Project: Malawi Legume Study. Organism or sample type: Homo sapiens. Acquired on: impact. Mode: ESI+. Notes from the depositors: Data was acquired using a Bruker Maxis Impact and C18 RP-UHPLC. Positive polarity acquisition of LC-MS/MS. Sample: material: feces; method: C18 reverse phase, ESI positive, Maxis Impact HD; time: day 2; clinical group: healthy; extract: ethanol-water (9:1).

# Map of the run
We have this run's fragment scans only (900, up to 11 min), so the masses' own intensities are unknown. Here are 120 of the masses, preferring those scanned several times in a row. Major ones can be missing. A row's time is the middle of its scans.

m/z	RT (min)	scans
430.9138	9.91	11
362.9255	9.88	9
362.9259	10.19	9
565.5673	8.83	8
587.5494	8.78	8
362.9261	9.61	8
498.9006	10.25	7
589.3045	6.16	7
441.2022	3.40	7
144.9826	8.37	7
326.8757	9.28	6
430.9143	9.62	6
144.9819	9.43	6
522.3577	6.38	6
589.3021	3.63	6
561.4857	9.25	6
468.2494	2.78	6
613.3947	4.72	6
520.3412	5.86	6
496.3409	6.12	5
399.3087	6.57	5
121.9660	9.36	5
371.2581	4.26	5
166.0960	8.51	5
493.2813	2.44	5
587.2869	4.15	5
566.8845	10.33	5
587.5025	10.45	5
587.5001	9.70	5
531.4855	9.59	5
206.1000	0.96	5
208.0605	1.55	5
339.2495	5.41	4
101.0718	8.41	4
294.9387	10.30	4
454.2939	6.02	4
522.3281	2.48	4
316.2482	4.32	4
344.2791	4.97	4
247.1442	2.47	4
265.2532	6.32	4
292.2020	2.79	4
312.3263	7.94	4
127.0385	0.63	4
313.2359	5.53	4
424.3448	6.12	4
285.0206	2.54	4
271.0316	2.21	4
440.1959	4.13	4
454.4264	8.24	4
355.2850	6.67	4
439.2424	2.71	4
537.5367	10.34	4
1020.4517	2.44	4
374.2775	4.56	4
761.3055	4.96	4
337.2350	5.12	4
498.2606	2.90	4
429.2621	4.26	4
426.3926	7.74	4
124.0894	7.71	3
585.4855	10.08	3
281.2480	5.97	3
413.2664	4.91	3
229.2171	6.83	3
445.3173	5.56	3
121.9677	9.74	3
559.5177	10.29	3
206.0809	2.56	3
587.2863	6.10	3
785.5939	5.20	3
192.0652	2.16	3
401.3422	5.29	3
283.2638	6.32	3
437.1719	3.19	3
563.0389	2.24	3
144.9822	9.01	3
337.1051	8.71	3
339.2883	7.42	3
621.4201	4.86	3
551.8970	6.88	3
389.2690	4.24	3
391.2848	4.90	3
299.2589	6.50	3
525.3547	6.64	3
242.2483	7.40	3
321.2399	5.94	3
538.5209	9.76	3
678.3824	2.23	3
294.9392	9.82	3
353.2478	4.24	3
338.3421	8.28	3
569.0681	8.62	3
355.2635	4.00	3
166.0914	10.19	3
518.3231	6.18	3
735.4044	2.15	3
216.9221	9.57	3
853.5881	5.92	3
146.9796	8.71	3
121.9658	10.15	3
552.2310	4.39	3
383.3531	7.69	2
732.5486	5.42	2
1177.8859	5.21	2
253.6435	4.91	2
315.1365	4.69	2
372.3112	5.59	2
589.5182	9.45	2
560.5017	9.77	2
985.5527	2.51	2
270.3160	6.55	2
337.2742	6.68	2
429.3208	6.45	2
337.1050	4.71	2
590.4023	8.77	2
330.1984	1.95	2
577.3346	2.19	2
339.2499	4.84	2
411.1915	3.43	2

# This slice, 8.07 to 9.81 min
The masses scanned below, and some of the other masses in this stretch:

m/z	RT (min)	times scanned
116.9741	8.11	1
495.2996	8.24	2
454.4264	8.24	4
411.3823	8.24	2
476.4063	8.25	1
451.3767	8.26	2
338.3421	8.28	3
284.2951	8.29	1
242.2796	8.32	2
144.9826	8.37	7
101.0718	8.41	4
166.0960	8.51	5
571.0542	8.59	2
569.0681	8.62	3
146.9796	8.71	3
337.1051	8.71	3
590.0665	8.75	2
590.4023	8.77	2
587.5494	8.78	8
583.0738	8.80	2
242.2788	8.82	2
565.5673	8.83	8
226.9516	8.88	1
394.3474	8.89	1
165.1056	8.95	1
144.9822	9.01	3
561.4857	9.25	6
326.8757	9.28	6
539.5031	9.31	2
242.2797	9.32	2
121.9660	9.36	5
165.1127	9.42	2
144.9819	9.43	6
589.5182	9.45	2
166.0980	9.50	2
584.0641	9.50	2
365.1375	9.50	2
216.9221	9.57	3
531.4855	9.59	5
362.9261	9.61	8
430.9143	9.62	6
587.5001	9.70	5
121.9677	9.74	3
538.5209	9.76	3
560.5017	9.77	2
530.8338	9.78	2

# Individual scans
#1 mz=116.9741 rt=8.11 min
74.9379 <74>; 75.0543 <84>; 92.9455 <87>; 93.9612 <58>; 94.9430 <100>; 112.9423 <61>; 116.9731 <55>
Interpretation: Likely inorganic or metal-containing ion. (p = 0.65)

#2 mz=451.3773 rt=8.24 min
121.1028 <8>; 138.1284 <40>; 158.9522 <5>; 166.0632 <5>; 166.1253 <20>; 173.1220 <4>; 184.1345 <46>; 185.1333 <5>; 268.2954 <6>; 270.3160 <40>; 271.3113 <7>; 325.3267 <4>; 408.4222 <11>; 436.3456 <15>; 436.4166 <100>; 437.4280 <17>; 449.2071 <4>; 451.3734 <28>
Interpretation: Best ion formula, uncertain: C26H52NaO4+. This ion alone may not settle the call. Some main peaks are unassigned, so the spectrum may be mixed.

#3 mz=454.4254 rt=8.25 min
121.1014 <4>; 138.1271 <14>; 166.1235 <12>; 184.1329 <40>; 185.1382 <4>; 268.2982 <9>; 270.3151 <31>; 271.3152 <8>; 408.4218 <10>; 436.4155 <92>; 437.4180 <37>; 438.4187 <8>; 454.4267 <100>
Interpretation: [M+H]+ of C28H55NO3; a weak lead is 10-(octadecylamino)-10-oxodecanoic acid, CCCCCCCCCCCCCCCCCCNC(=O)CCCCCCCCC(=O)O or something close to it. (p = 0.66).
Peak formulas, by exact mass: 121.1014 C9H13+; 138.1271 C9H16N+; 166.1235 C10H16NO+; 184.1329 C10H18NO2+; 270.3151 C18H40N+; 408.4218 C27H54NO+; 436.4155 C28H54NO2+; 454.4267 C28H56NO3+ precursor

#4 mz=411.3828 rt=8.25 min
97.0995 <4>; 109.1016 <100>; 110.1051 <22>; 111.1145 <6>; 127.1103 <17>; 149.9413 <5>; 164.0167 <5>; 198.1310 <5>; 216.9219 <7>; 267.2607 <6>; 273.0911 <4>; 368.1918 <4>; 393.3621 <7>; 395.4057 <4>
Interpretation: Ion C26H51O3+, likely [M+H]+ of C26H50O3; structure open. A better scan would help confirm this. (p = 0.75).
Peak formulas, by exact mass: 109.1016 C8H13+
Chance of each structure for C26H50O3 [M+H]+: 4-(oxolan-2-yl)butan-2-yl octadecanoate, CCCCCCCCCCCCCCCCCC(=O)OC(C)CCC1CCCO1 13%; octyl (Z,12R)-12-hydroxyoctadec-9-enoate, CCCCCCCCOC(=O)CCCCCCCC=CCC(O)CCCCCC 5%; none of these 82%

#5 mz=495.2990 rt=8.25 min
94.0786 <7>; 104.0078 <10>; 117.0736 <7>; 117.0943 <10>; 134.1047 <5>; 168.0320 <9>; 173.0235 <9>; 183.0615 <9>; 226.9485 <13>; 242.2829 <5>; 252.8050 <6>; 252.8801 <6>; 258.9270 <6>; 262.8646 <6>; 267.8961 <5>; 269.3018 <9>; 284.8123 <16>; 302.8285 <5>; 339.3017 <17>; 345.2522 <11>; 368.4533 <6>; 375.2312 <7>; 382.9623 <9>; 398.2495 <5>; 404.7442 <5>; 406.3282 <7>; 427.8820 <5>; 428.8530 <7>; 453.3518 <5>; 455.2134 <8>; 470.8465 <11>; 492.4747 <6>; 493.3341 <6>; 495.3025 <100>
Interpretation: Best ion formula, uncertain: C29H45NaO3P+. This ion alone may not settle the call.

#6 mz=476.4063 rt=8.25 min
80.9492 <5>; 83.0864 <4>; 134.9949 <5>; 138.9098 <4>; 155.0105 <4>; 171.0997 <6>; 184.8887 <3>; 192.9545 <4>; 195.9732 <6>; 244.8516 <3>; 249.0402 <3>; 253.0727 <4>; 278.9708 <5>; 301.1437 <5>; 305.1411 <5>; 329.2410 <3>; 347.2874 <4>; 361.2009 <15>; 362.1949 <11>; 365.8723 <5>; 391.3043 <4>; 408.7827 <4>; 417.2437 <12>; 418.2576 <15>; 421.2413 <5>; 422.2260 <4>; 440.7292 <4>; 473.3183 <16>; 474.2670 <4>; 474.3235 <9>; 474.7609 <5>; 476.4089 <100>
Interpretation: Best ion formula, uncertain: C28H55NNaO3+. This ion alone may not settle the call.

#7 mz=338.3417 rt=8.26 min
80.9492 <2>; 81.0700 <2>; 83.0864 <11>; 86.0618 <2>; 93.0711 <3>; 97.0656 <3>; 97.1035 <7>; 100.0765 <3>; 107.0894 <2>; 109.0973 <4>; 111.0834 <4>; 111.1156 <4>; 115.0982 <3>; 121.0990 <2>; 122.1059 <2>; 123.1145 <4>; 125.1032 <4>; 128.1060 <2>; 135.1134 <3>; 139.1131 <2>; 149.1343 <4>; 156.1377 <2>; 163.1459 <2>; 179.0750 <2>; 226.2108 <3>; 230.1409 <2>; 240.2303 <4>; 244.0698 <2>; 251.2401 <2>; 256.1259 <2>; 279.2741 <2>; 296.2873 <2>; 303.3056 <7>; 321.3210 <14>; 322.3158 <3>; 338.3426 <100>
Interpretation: Ion formula C22H44NO+; adduct and structure open.

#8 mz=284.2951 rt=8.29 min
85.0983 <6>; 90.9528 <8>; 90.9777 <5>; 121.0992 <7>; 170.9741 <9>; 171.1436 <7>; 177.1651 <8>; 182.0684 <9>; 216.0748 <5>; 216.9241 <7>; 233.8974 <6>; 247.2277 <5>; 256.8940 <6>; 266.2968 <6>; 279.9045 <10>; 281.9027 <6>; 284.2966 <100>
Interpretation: Best ion formula, uncertain: C18H38NO+.

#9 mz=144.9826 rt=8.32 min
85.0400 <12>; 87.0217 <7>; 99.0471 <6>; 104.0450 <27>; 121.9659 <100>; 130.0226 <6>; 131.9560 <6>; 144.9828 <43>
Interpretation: Likely inorganic or metal-containing ion. (p = 0.80)

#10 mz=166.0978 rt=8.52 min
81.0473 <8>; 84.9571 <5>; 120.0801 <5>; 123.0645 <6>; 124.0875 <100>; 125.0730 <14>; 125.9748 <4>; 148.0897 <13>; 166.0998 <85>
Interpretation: Precursor loses C2H2O to 124.0875. Tentative formulas, best first: C8H12N3O+, score 0.62. The first would be C8H11N3O as [M+H]+. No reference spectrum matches.

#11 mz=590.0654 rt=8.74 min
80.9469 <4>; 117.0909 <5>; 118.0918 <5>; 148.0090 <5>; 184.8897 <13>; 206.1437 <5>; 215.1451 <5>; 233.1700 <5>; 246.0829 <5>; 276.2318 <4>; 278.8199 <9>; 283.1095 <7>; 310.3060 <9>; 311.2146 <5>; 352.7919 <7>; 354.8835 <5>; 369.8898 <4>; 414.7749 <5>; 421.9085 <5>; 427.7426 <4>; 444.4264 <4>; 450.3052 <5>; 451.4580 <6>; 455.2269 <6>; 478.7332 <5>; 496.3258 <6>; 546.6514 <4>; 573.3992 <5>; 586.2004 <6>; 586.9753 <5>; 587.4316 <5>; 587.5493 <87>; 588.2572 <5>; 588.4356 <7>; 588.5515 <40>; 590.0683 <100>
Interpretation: Likely inorganic or metal-containing ion. A better scan would help confirm this. (p = 0.78)

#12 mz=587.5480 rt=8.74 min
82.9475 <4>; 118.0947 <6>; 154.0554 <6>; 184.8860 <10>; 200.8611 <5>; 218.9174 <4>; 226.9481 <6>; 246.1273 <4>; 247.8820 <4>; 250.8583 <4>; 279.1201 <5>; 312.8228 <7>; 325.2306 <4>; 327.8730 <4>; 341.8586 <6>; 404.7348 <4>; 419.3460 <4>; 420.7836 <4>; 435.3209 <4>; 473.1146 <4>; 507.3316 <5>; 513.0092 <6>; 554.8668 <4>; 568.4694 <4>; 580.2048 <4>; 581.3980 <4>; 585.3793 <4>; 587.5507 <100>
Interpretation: Best ion formula, uncertain: C36H72N2NaO2+. This ion alone may not settle the call.

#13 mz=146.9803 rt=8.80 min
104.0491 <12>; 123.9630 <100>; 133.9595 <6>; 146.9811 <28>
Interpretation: Likely inorganic or metal-containing ion. (p = 0.80)

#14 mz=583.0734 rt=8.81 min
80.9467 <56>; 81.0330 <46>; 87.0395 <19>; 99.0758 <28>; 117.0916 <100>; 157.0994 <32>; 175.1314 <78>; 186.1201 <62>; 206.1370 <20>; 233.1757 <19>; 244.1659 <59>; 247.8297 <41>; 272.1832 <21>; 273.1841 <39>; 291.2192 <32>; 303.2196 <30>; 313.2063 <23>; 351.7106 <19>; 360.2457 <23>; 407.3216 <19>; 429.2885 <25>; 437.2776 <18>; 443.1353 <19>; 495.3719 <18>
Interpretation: Likely inorganic or metal-containing ion. A better scan would help confirm this. (p = 0.78)

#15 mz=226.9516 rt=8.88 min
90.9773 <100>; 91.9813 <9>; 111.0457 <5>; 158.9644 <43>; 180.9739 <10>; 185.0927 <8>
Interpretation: Likely salt cluster ion. (p = 0.80)

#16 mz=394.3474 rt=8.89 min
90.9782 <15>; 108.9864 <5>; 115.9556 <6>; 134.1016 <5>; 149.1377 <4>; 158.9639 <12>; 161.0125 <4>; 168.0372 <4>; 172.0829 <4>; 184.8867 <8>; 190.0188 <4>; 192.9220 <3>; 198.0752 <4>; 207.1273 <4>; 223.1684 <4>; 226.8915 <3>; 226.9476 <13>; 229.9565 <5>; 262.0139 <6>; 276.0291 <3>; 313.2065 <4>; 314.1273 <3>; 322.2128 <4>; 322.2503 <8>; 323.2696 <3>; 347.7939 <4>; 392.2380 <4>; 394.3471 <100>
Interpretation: Ion formula C28H44N+; adduct and structure open. A better scan would help confirm this.

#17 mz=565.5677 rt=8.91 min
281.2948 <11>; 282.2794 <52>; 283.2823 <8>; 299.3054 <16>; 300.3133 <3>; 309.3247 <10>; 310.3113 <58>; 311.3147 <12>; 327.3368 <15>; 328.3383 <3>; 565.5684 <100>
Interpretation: Likely N-[2-(hexadecanoylamino)ethyl]octadecanamide, CCCCCCCCCCCCCCCCCC(=O)NCCNC(=O)CCCCCCCCCCCCCCC or a close isomer (C36H72N2O2, [M+H]+). (p = 0.73).
Peak formulas, by exact mass: 281.2948 C18H37N2+; 282.2794 C18H36NO+; 299.3054 C18H39N2O+; 310.3113 C20H40NO+; 327.3368 C20H43N2O+; 565.5684 C36H73N2O2+ precursor

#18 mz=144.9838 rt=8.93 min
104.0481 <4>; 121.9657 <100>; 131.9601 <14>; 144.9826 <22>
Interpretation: Best ion formula, uncertain: C5H2N2NaS+. A better scan would help confirm this. Some main peaks are unassigned, so the spectrum may be mixed.

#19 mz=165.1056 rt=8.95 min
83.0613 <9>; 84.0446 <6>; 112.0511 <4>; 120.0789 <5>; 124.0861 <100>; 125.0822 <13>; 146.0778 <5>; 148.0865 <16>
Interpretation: Formula: undetermined. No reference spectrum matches.

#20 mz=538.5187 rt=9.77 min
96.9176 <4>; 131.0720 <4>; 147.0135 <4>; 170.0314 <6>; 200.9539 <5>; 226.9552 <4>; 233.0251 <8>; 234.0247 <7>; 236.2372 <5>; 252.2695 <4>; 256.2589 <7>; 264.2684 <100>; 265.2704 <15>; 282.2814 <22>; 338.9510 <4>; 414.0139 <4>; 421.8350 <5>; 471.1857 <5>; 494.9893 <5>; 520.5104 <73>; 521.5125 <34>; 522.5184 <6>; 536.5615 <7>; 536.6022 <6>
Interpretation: [M+H]+ of Cer 18:1;O2/16:0, C34H67NO3 (rule-based lipid annotation).
Peak formulas, by exact mass: 236.2372 C16H30N+; 252.2695 C17H34N+; 264.2684 C18H34N+; 520.5104 C34H66NO2+

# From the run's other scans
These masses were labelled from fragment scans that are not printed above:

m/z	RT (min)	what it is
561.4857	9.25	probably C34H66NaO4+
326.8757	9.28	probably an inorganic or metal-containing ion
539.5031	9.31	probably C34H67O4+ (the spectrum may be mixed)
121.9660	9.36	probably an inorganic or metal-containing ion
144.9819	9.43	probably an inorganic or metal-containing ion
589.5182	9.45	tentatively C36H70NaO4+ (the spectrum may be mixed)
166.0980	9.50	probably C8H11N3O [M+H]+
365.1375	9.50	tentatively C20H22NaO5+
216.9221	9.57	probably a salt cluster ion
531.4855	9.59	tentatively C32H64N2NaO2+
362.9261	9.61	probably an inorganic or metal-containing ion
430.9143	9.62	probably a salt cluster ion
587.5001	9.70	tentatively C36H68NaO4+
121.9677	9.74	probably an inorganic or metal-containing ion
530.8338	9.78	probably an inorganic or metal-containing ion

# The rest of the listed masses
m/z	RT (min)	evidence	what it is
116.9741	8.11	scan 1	probably an inorganic or metal-containing ion
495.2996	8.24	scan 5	tentatively C29H45NaO3P+
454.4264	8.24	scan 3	tentatively 10-(octadecylamino)-10-oxodecanoic acid or an isomer, C28H55NO3 [M+H]+, usually a lab contaminant
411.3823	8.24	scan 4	probably C26H50O3 [M+H]+
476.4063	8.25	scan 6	tentatively C28H55NNaO3+
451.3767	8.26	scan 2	tentatively C26H52NaO4+ (the spectrum may be mixed)
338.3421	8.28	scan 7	probably C22H44NO+
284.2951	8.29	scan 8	tentatively C18H38NO+
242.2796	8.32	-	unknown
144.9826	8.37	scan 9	probably an inorganic or metal-containing ion
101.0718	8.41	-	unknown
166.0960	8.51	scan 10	unknown
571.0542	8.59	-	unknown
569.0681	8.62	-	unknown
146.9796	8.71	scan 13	probably an inorganic or metal-containing ion
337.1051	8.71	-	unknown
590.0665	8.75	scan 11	probably an inorganic or metal-containing ion
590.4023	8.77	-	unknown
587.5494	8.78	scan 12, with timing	probably [M+Na]+ of the molecule that gives 565.5673 (likely N-[2-(hexadecanoylamino)ethyl]octadecanamide or an isomer), usually a lab contaminant
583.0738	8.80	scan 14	probably an inorganic or metal-containing ion
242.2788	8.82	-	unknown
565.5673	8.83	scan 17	likely N-[2-(hexadecanoylamino)ethyl]octadecanamide or an isomer, C36H72N2O2 [M+H]+, usually a lab contaminant
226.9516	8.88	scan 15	probably a salt cluster ion
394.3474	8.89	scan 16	probably C28H44N+
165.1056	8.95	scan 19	unknown
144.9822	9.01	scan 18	tentatively C5H2N2NaS+ (the spectrum may be mixed)
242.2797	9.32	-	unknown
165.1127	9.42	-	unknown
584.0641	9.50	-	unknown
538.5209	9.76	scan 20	Cer 18:1;O2/16:0, C34H67NO3 [M+H]+
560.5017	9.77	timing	probably [M+Na]+ of the molecule that gives 538.5209 (Cer 18:1;O2/16:0)

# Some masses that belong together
- At 8.83 min, 2 masses probably come from one molecule, likely N-[2-(hexadecanoylamino)ethyl]octadecanamide or an isomer (C36H72N2O2), usually a lab contaminant: 565.5673 [M+H]+ and 587.5494 [M+Na]+.
- At 9.76 min, 2 masses probably come from one molecule, Cer 18:1;O2/16:0 (C34H67NO3): 538.5209 [M+H]+ and 560.5017 [M+Na]+.